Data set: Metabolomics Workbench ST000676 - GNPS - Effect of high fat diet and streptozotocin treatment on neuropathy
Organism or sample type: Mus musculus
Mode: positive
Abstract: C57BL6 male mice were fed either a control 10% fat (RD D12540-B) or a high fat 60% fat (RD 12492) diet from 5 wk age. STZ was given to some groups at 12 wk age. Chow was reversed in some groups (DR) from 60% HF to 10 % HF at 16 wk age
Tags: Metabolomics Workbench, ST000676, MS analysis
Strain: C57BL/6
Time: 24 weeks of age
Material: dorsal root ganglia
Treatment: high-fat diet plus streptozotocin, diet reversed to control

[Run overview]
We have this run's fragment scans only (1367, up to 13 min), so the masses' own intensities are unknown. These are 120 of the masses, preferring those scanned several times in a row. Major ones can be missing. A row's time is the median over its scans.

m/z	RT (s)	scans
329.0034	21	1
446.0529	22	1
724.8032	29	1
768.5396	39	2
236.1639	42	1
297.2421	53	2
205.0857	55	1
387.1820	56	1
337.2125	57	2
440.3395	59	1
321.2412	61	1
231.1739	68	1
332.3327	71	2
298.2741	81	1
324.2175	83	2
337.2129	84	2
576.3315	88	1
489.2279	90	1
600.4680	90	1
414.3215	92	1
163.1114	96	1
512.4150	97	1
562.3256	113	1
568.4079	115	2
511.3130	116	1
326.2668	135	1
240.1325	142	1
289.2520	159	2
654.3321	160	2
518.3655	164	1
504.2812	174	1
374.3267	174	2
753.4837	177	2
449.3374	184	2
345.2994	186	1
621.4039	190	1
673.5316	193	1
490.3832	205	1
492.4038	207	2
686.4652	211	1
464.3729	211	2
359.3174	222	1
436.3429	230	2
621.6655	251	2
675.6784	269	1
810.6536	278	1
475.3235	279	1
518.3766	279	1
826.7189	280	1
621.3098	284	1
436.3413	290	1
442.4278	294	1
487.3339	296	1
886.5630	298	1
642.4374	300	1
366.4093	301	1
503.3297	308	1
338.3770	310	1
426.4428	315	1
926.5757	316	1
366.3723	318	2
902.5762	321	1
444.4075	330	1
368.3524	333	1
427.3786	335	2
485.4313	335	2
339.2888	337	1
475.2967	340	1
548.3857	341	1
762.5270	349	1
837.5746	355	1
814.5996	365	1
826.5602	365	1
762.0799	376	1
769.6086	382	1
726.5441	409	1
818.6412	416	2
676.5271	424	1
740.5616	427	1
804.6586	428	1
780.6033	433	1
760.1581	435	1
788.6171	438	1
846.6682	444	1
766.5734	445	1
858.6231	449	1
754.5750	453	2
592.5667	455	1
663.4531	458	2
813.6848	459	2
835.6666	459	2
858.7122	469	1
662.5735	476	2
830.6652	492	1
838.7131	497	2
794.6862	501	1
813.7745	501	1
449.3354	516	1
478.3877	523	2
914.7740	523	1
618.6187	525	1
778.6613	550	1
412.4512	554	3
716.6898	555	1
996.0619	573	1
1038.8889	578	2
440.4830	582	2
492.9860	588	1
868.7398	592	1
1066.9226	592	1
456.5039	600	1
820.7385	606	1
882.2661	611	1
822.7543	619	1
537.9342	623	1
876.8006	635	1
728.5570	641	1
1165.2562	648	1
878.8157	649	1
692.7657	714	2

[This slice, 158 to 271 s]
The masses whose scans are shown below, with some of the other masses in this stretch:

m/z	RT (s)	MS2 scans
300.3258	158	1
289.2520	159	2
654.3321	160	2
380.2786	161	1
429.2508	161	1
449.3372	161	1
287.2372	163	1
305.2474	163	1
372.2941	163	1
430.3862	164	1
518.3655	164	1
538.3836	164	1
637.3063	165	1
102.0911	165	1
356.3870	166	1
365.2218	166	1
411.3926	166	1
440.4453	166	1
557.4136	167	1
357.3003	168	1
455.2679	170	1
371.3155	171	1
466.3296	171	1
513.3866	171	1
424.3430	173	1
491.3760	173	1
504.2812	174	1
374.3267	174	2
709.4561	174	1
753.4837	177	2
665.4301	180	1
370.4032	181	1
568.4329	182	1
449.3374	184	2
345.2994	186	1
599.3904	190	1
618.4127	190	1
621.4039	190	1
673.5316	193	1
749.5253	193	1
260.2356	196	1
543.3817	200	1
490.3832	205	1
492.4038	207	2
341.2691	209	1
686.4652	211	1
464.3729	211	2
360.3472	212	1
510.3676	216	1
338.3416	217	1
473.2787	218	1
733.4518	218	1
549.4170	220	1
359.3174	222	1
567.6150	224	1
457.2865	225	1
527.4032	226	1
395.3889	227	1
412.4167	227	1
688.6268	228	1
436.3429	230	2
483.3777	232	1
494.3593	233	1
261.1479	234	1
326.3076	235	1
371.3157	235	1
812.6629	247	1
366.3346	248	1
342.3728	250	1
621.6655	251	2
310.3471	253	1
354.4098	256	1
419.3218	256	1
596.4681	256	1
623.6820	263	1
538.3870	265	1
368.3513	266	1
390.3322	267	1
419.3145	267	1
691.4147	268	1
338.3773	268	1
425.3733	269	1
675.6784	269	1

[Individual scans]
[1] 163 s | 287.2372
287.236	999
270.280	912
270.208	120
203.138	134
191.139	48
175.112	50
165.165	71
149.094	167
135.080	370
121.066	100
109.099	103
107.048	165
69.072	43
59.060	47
C20H31O+; most likely C20H30O as [M+H]+. No structure assigned.

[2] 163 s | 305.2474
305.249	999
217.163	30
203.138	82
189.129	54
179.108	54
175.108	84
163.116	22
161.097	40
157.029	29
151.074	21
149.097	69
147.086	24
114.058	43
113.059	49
Ion formula probably C20H33O2+.

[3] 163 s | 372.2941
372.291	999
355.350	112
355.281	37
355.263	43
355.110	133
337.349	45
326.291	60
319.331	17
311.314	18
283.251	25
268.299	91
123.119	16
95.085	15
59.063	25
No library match. Formula: undetermined. Fragments with one fitting formula: 95.085 C7H11+.

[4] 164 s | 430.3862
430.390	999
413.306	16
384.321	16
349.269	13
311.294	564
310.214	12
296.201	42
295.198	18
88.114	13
Ion formula probably C25H52NO4+. A better scan would help confirm this.
Annotated peaks:
- 430.390 C25H52NO4+ precursor
- 311.294 C20H39O2+ (C5H13NO2 lost)

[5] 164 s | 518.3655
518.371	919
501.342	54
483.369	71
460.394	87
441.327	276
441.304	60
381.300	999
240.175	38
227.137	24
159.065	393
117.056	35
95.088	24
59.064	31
Tentatively 2,3-diacetyloxypropyl 12-acetyloxyoctadecanoate, CCCCCCC(CCCCCCCCCCC(=O)OCC(COC(C)=O)OC(C)=O)OC(C)=O or a related isomer (C27H48O8, [M+NH4]+).
Candidates for C27H48O8 [M+NH4]+, with the chance of each:
- 2,3-diacetyloxypropyl 12-acetyloxyoctadecanoate, CCCCCCC(CCCCCCCCCCC(=O)OCC(COC(C)=O)OC(C)=O)OC(C)=O 39%
- 1,3-diacetyloxypropan-2-yl 12-acetyloxyoctadecanoate, CCCCCCC(CCCCCCCCCCC(=O)OC(COC(C)=O)COC(C)=O)OC(C)=O 7%
- 2,3-diacetyloxypropyl 10-acetyloxyoctadecanoate, CCCCCCCCC(CCCCCCCCC(=O)OCC(COC(C)=O)OC(C)=O)OC(C)=O 4%
- something else 50%
Annotated peaks:
- 518.371 C27H52NO8+ precursor
- 501.342 C27H49O8+ (NH3 lost)
- 381.300 C23H41O4+ (C4H11NO4 lost)
- 159.065 C7H11O4+

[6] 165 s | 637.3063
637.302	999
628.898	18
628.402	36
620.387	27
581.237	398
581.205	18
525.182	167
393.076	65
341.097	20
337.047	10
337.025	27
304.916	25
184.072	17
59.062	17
Ion formula probably C33H51O8P2+. This ion alone may not settle the call.
Annotated peaks:
- 637.302 C33H51O8P2+ precursor
- 581.237 C29H43O8P2+ (C4H8 lost)
- 525.182 C25H35O8P2+ (C8H16 lost)

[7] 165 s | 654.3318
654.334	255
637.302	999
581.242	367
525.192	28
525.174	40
Tentatively CC(C)(C)c1ccc(OP2(=O)OCC3(CO2)COP(=O)(Oc2ccc(C(C)(C)C)cc2C(C)(C)C)OC3)c(C(C)(C)C)c1 (C33H50O8P2, [M+NH4]+).
Candidates for C33H50O8P2 [M+NH4]+, with the chance of each:
- CC(C)(C)c1ccc(OP2(=O)OCC3(CO2)COP(=O)(Oc2ccc(C(C)(C)C)cc2C(C)(C)C)OC3)c(C(C)(C)C)c1 63%
- something else 37%
Annotated peaks:
- 654.334 C33H54NO8P2+ precursor
- 637.302 C33H51O8P2+ (NH3 lost)
- 581.242 C29H43O8P2+ (C4H11N lost)

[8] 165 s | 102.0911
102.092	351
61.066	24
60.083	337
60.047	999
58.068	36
Ion formula probably C5H12NO+.

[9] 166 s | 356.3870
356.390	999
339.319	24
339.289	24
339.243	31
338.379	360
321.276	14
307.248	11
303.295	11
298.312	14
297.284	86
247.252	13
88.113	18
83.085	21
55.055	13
C23H50NO+; most likely C23H49NO as [M+H]+. No structure assigned.
Candidates for C23H49NO [M+H]+, with the chance of each:
- 1-(icosylamino)propan-2-ol, CCCCCCCCCCCCCCCCCCCCNCC(C)O 17%
- 1-aminotricosan-2-ol, CCCCCCCCCCCCCCCCCCCCCC(O)CN 10%
- 18-(pentylamino)octadecan-7-ol, CCCCCCC(O)CCCCCCCCCCCNCCCCC 10%
- something else 63%
Annotated peaks:
- 356.390 C23H50NO+ precursor
- 338.379 C23H48N+ (H2O lost)
- 88.113 C5H14N+
- 83.085 C6H11+

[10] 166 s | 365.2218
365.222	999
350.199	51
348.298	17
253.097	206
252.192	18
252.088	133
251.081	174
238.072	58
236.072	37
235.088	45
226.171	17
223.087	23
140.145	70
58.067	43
Tentatively 1-(methylamino)-4-(octylamino)anthracene-9,10-dione, CCCCCCCCNc1ccc(NC)c2c1C(=O)c1ccccc1C2=O (C23H28N2O2, [M+H]+). Class: Anthracenes.
Candidates for C23H28N2O2 [M+H]+, with the chance of each:
- 1-(methylamino)-4-(octylamino)anthracene-9,10-dione, CCCCCCCCNc1ccc(NC)c2c1C(=O)c1ccccc1C2=O 53%
- 1-(2-ethylhexylamino)-4-(methylamino)anthracene-9,10-dione, CCCCC(CC)CNc1ccc(NC)c2c1C(=O)c1ccccc1C2=O 6%
- something else 41%
Annotated peaks:
- 365.222 C23H29N2O2+ precursor
- 253.097 C15H13N2O2+ (C8H16 lost)
- 251.081 C15H11N2O2+ (C8H18 lost)
- 236.072 C15H10NO2+ (C8H19N lost)
- 235.088 C15H11N2O+ (C8H18O lost)
- 223.087 C14H11N2O+ (C9H18O lost)

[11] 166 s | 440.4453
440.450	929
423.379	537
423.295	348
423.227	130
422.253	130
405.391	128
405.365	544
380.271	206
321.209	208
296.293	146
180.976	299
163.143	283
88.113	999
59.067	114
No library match. Formula: undetermined. Fragments with one fitting formula: 163.143 C7H19N2O2+, 88.113 C5H14N+.

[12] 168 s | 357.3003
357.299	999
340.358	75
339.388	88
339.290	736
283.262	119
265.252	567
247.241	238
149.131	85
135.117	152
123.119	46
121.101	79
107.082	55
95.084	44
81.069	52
Ion formula C21H41O4+; adduct and structure open. Class: Glycerolipids.
Annotated peaks:
- 357.299 C21H41O4+ precursor
- 339.290 C21H39O3+ (H2O lost)
- 283.262 C18H35O2+ (C3H6O2 lost)
- 265.252 C18H33O+ (C3H8O3 lost)
- 247.241 C18H31+
- 149.131 C11H17+
- 135.117 C10H15+
- 121.101 C9H13+
- 95.084 C7H11+
- 81.069 C6H9+

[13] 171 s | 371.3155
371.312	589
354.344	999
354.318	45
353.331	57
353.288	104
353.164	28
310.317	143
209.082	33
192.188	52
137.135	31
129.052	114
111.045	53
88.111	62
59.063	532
Ion formula probably C22H43O4+. A better scan would help confirm this.

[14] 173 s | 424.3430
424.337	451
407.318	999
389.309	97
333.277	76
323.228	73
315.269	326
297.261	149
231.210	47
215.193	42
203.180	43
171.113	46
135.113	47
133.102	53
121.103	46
C25H46NO4+; most likely C25H42O4 as [M+NH4]+. No structure assigned.
Annotated peaks:
- 424.337 C25H46NO4+ precursor
- 407.318 C25H43O4+ (NH3 lost)
- 333.277 C22H37O2+ (C3H9NO2 lost)
- 315.269 C22H35O+
- 231.210 C17H27+ (C8H19NO4 lost)
- 203.180 C15H23+

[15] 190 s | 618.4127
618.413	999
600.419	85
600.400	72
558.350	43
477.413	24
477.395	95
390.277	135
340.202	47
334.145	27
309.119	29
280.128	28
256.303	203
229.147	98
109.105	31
Fragments are those of a phosphatidylethanolamine. Mass fits PE 27:2, C32H60NO8P, as [M+H]+.
Annotated peaks:
- 618.413 C32H61NO8P+ precursor
- 600.400 C32H59NO7P+ (H2O lost)
- 558.350 C29H53NO7P+ (C3H8O lost)
- 477.395 C30H53O4+ (C2H8NO4P lost)
- 390.277 C20H41NO4P+
- 340.202 C18H31NO3P+
- 280.128 C11H23NO5P+

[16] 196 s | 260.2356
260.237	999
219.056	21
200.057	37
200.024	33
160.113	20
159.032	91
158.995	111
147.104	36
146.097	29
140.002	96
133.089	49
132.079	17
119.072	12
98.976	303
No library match. Formula: undetermined. Fragments with one fitting formula: 146.097 C10H12N+.

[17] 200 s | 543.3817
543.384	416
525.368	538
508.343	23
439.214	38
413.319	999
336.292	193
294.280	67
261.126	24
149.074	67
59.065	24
C29H55N2O5S+; most likely C29H54N2O5S as [M+H]+. No structure assigned. Class: Fatty Acyls.
Candidates for C29H54N2O5S [M+H]+, with the chance of each:
- CCCCCCCCC=CCCCCCCCC(=O)SCCNC(=O)CCNC(=O)C(O)C(C)(C)CO (in silico) 17%
- something else 83%
Annotated peaks:
- 543.384 C29H55N2O5S+ precursor
- 525.368 C29H53N2O4S+ (H2O lost)
- 294.280 C19H36NO+
- 149.074 C5H13N2OS+

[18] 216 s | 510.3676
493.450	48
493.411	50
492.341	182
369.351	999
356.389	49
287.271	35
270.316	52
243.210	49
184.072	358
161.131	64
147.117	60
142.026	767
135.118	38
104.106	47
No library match. Candidate ion formulas, none certain: C31H48N3O3+, score 0.10. Neutral losses: C2H8NO4P to 369.351. Fragments with one fitting formula: 147.117 C11H15+.

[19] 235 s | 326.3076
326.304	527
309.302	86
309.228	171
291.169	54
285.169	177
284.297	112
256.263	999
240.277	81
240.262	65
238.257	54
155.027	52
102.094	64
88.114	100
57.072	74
Ion formula C20H40NO2+; adduct and structure open. A better scan would help confirm this.
Annotated peaks:
- 326.304 C20H40NO2+ precursor
- 256.263 C16H34NO+ (C4H6O lost)

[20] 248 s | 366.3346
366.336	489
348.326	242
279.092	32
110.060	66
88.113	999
Ion formula C23H44NO2+; adduct and structure open.
Candidates for C23H43NO2 [M+H]+, with the chance of each:
- N-pentyl-11-[(2S,3R)-3-pentyloxiran-2-yl]undec-9-enamide, CCCCCNC(=O)CCCCCCCC=CCC1OC1CCCCC 25%
- something else 75%
Annotated peaks:
- 366.336 C23H44NO2+ precursor
- 348.326 C23H42NO+ (H2O lost)
- 110.060 C6H8NO+
- 88.113 C5H14N+

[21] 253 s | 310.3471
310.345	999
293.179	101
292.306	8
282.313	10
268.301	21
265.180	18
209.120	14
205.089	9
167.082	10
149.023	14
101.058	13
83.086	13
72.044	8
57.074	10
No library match. Formula: undetermined. Neutral losses: C3H6 to 268.301. Fragments with one fitting formula: 83.086 C6H11+, 72.044 C3H6NO+.

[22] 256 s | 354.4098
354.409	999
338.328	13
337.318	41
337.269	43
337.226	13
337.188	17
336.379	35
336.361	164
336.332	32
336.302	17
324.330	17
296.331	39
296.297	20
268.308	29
Ion formula probably C24H52N+.

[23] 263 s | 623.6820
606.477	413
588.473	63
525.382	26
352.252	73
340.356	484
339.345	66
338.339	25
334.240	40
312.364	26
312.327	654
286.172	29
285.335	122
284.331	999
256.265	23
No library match. Candidate ion formulas, none certain: C41H87N2O+, score 0.33.

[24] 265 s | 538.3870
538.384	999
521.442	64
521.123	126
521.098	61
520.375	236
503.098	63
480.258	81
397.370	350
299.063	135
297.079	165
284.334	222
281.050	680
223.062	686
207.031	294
Lipid: LPE 22:0 (C27H56NO7P, [M+H]+).
Annotated peaks:
- 538.384 C27H57NO7P+ precursor
- 520.375 C27H55NO6P+ (H2O lost)
- 397.370 C25H49O3+ (C2H8NO4P lost)

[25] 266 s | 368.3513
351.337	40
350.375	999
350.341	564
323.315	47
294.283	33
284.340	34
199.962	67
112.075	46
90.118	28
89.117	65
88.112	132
C23H46NO2+; most likely C23H45NO2 as [M+H]+. No structure assigned.

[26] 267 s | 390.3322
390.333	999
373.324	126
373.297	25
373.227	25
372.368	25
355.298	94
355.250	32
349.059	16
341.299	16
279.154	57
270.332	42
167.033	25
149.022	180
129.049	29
Appears at about the same time as scan 25, and together they fit one molecule, C23H45NO2, as [M+H]+ there and [M+Na]+ here. That would make the ion C23H45NNaO2+.

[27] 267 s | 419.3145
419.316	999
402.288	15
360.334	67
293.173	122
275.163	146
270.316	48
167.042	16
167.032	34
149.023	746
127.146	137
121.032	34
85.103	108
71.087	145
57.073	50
C26H43O4+; most likely C26H42O4 as [M+H]+. No structure assigned. Class: Benzene and substituted derivatives. A better scan would help confirm this.
Candidates for C26H42O4 [M+H]+, with the chance of each:
- Diisononyl phthalate, CC(C)CCCCCCOC(=O)c1ccccc1C(=O)OCCCCCCC(C)C 12%
- 2-(15-methylheptadecoxycarbonyl)benzoic acid, CCC(C)CCCCCCCCCCCCCCOC(=O)c1ccccc1C(=O)O 11%
- 2-(16-methylheptadecoxycarbonyl)benzoic acid, CC(C)CCCCCCCCCCCCCCCOC(=O)c1ccccc1C(=O)O 8%
- bis(4,5-dimethylheptyl) benzene-1,2-dicarboxylate, CCC(C)C(C)CCCOC(=O)c1ccccc1C(=O)OCCCC(C)C(C)CC 6%
- CCCCCCCCCCCCOC(=O)c1ccccc1C(=O)OC(C)C(C)(C)C 4%
- something else 59%
Annotated peaks:
- 419.316 C26H43O4+ precursor
- 293.173 C17H25O4+ (C9H18 lost)
- 275.163 C17H23O3+ (C9H20O lost)
- 149.023 C8H5O3+

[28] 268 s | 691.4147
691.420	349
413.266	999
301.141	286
Ion formula probably C40H60NaO8+. A better scan would help confirm this.

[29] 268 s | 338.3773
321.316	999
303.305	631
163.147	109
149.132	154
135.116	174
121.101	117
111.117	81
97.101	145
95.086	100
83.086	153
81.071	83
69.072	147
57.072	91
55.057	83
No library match. Formula: undetermined. Fragments with one fitting formula: 135.116 C10H15+, 121.101 C9H13+, 111.117 C8H15+, 97.101 C7H13+, 95.086 C7H11+, 83.086 C6H11+, 81.071 C6H9+.

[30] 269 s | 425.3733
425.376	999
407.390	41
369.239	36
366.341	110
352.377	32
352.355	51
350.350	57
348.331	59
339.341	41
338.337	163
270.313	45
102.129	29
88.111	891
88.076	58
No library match. Candidate ion formulas, none certain: C25H49N2O3+, score 0.15. Fragments with one fitting formula: 88.111 C5H14N+, 88.076 C4H10NO+.

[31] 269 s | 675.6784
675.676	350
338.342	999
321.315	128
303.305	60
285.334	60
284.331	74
Ion formula C44H87N2O2+; adduct and structure open. Class: Fatty Acyls.
Annotated peaks:
- 675.676 C44H87N2O2+ precursor
- 338.342 C22H44NO+
- 321.315 C22H41O+
- 303.305 C22H39+
- 284.331 C19H42N+

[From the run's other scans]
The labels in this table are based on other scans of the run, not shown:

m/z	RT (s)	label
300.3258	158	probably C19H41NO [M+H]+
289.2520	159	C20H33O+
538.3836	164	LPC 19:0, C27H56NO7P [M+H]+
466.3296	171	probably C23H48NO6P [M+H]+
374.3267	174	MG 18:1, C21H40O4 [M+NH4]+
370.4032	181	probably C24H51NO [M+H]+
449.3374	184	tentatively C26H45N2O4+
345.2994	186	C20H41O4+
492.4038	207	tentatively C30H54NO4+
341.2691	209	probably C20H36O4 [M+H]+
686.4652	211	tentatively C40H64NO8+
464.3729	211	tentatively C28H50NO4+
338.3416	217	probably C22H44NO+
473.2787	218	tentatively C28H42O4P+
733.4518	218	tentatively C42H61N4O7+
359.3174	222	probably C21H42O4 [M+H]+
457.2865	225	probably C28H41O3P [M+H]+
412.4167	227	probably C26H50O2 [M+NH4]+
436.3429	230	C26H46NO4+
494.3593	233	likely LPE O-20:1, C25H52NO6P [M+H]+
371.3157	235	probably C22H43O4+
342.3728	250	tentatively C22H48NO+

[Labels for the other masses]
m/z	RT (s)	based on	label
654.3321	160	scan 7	tentatively CC(C)(C)c1ccc(OP2(=O)OCC3(CO2)COP(=O)(Oc2ccc(C(C)(C)C)cc2C(C)(C)C)OC3)c(C(C)(C)C)c1, C33H50O8P2 [M+NH4]+, usually a lab contaminant
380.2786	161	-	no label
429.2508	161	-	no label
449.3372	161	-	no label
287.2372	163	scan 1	probably C20H30O [M+H]+
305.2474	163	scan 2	tentatively C20H33O2+
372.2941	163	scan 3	no label
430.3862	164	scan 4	tentatively C25H52NO4+
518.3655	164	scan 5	tentatively 2,3-diacetyloxypropyl 12-acetyloxyoctadecanoate or an isomer, C27H48O8 [M+NH4]+
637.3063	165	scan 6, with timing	probably [M+H]+ of the molecule that gives 654.3321 (C33H50O8P2), usually a lab contaminant
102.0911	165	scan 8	tentatively C5H12NO+
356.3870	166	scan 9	probably C23H49NO [M+H]+
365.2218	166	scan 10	tentatively 1-(methylamino)-4-(octylamino)anthracene-9,10-dione, C23H28N2O2 [M+H]+, usually a lab contaminant
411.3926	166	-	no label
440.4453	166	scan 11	no label
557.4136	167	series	probably a PEG-type polymer or detergent, one of a series with steps of C2H4O
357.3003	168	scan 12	C21H41O4+
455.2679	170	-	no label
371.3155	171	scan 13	tentatively C22H43O4+
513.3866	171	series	probably a PEG-type polymer or detergent, one of a series with steps of C2H4O
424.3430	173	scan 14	probably C25H42O4 [M+NH4]+
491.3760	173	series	probably a PEG-type polymer or detergent, one of a series with steps of C2H4O
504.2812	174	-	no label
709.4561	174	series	probably a PEG-type polymer or detergent, one of a series with steps of C2H4O
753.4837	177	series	probably a PEG-type polymer or detergent, one of a series with steps of C2H4O
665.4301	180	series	probably a PEG-type polymer or detergent, one of a series with steps of C2H4O
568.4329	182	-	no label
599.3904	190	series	probably a PEG-type polymer or detergent, one of a series with steps of C2H4O
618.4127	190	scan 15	PE 27:2, C32H60NO8P [M+H]+
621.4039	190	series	probably a PEG-type polymer or detergent, one of a series with steps of C2H4O
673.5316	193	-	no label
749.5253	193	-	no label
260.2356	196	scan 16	no label
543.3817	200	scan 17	probably C29H54N2O5S [M+H]+
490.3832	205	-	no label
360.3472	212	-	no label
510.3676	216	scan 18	no label
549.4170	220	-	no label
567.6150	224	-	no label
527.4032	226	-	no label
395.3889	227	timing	probably [M+H]+ of the molecule that gives 412.4167 (C26H50O2)
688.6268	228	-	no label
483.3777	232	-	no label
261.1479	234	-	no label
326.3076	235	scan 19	probably C20H40NO2+
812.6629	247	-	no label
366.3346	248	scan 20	C23H44NO2+
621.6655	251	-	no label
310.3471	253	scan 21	no label
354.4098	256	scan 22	tentatively C24H52N+
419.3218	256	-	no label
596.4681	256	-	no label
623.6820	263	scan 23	no label
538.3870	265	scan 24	LPE 22:0, C27H56NO7P [M+H]+
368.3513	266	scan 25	probably C23H45NO2 [M+H]+
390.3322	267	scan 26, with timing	probably [M+Na]+ of the molecule that gives 368.3513 (C23H45NO2)
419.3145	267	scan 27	probably C26H42O4 [M+H]+
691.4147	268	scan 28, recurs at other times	tentatively C40H60NaO8+ (perhaps background, or a peak's tail)
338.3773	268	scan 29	no label
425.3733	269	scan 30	no label
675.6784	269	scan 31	C44H87N2O2+

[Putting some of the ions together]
- At 160 s, 2 masses probably come from one molecule, tentatively CC(C)(C)c1ccc(OP2(=O)OCC3(CO2)COP(=O)(Oc2ccc(C(C)(C)C)cc2C(C)(C)C)OC3)c(C(C)(C)C)c1 (C33H50O8P2), usually a lab contaminant: 654.3321 [M+NH4]+ and 637.3063 [M+H]+.
- At 227 s, 2 masses probably come from one molecule, C26H50O2: 412.4167 [M+NH4]+ and 395.3889 [M+H]+.
- At 266 s, 2 masses probably come from one molecule, C23H45NO2: 368.3513 [M+H]+ and 390.3322 [M+Na]+.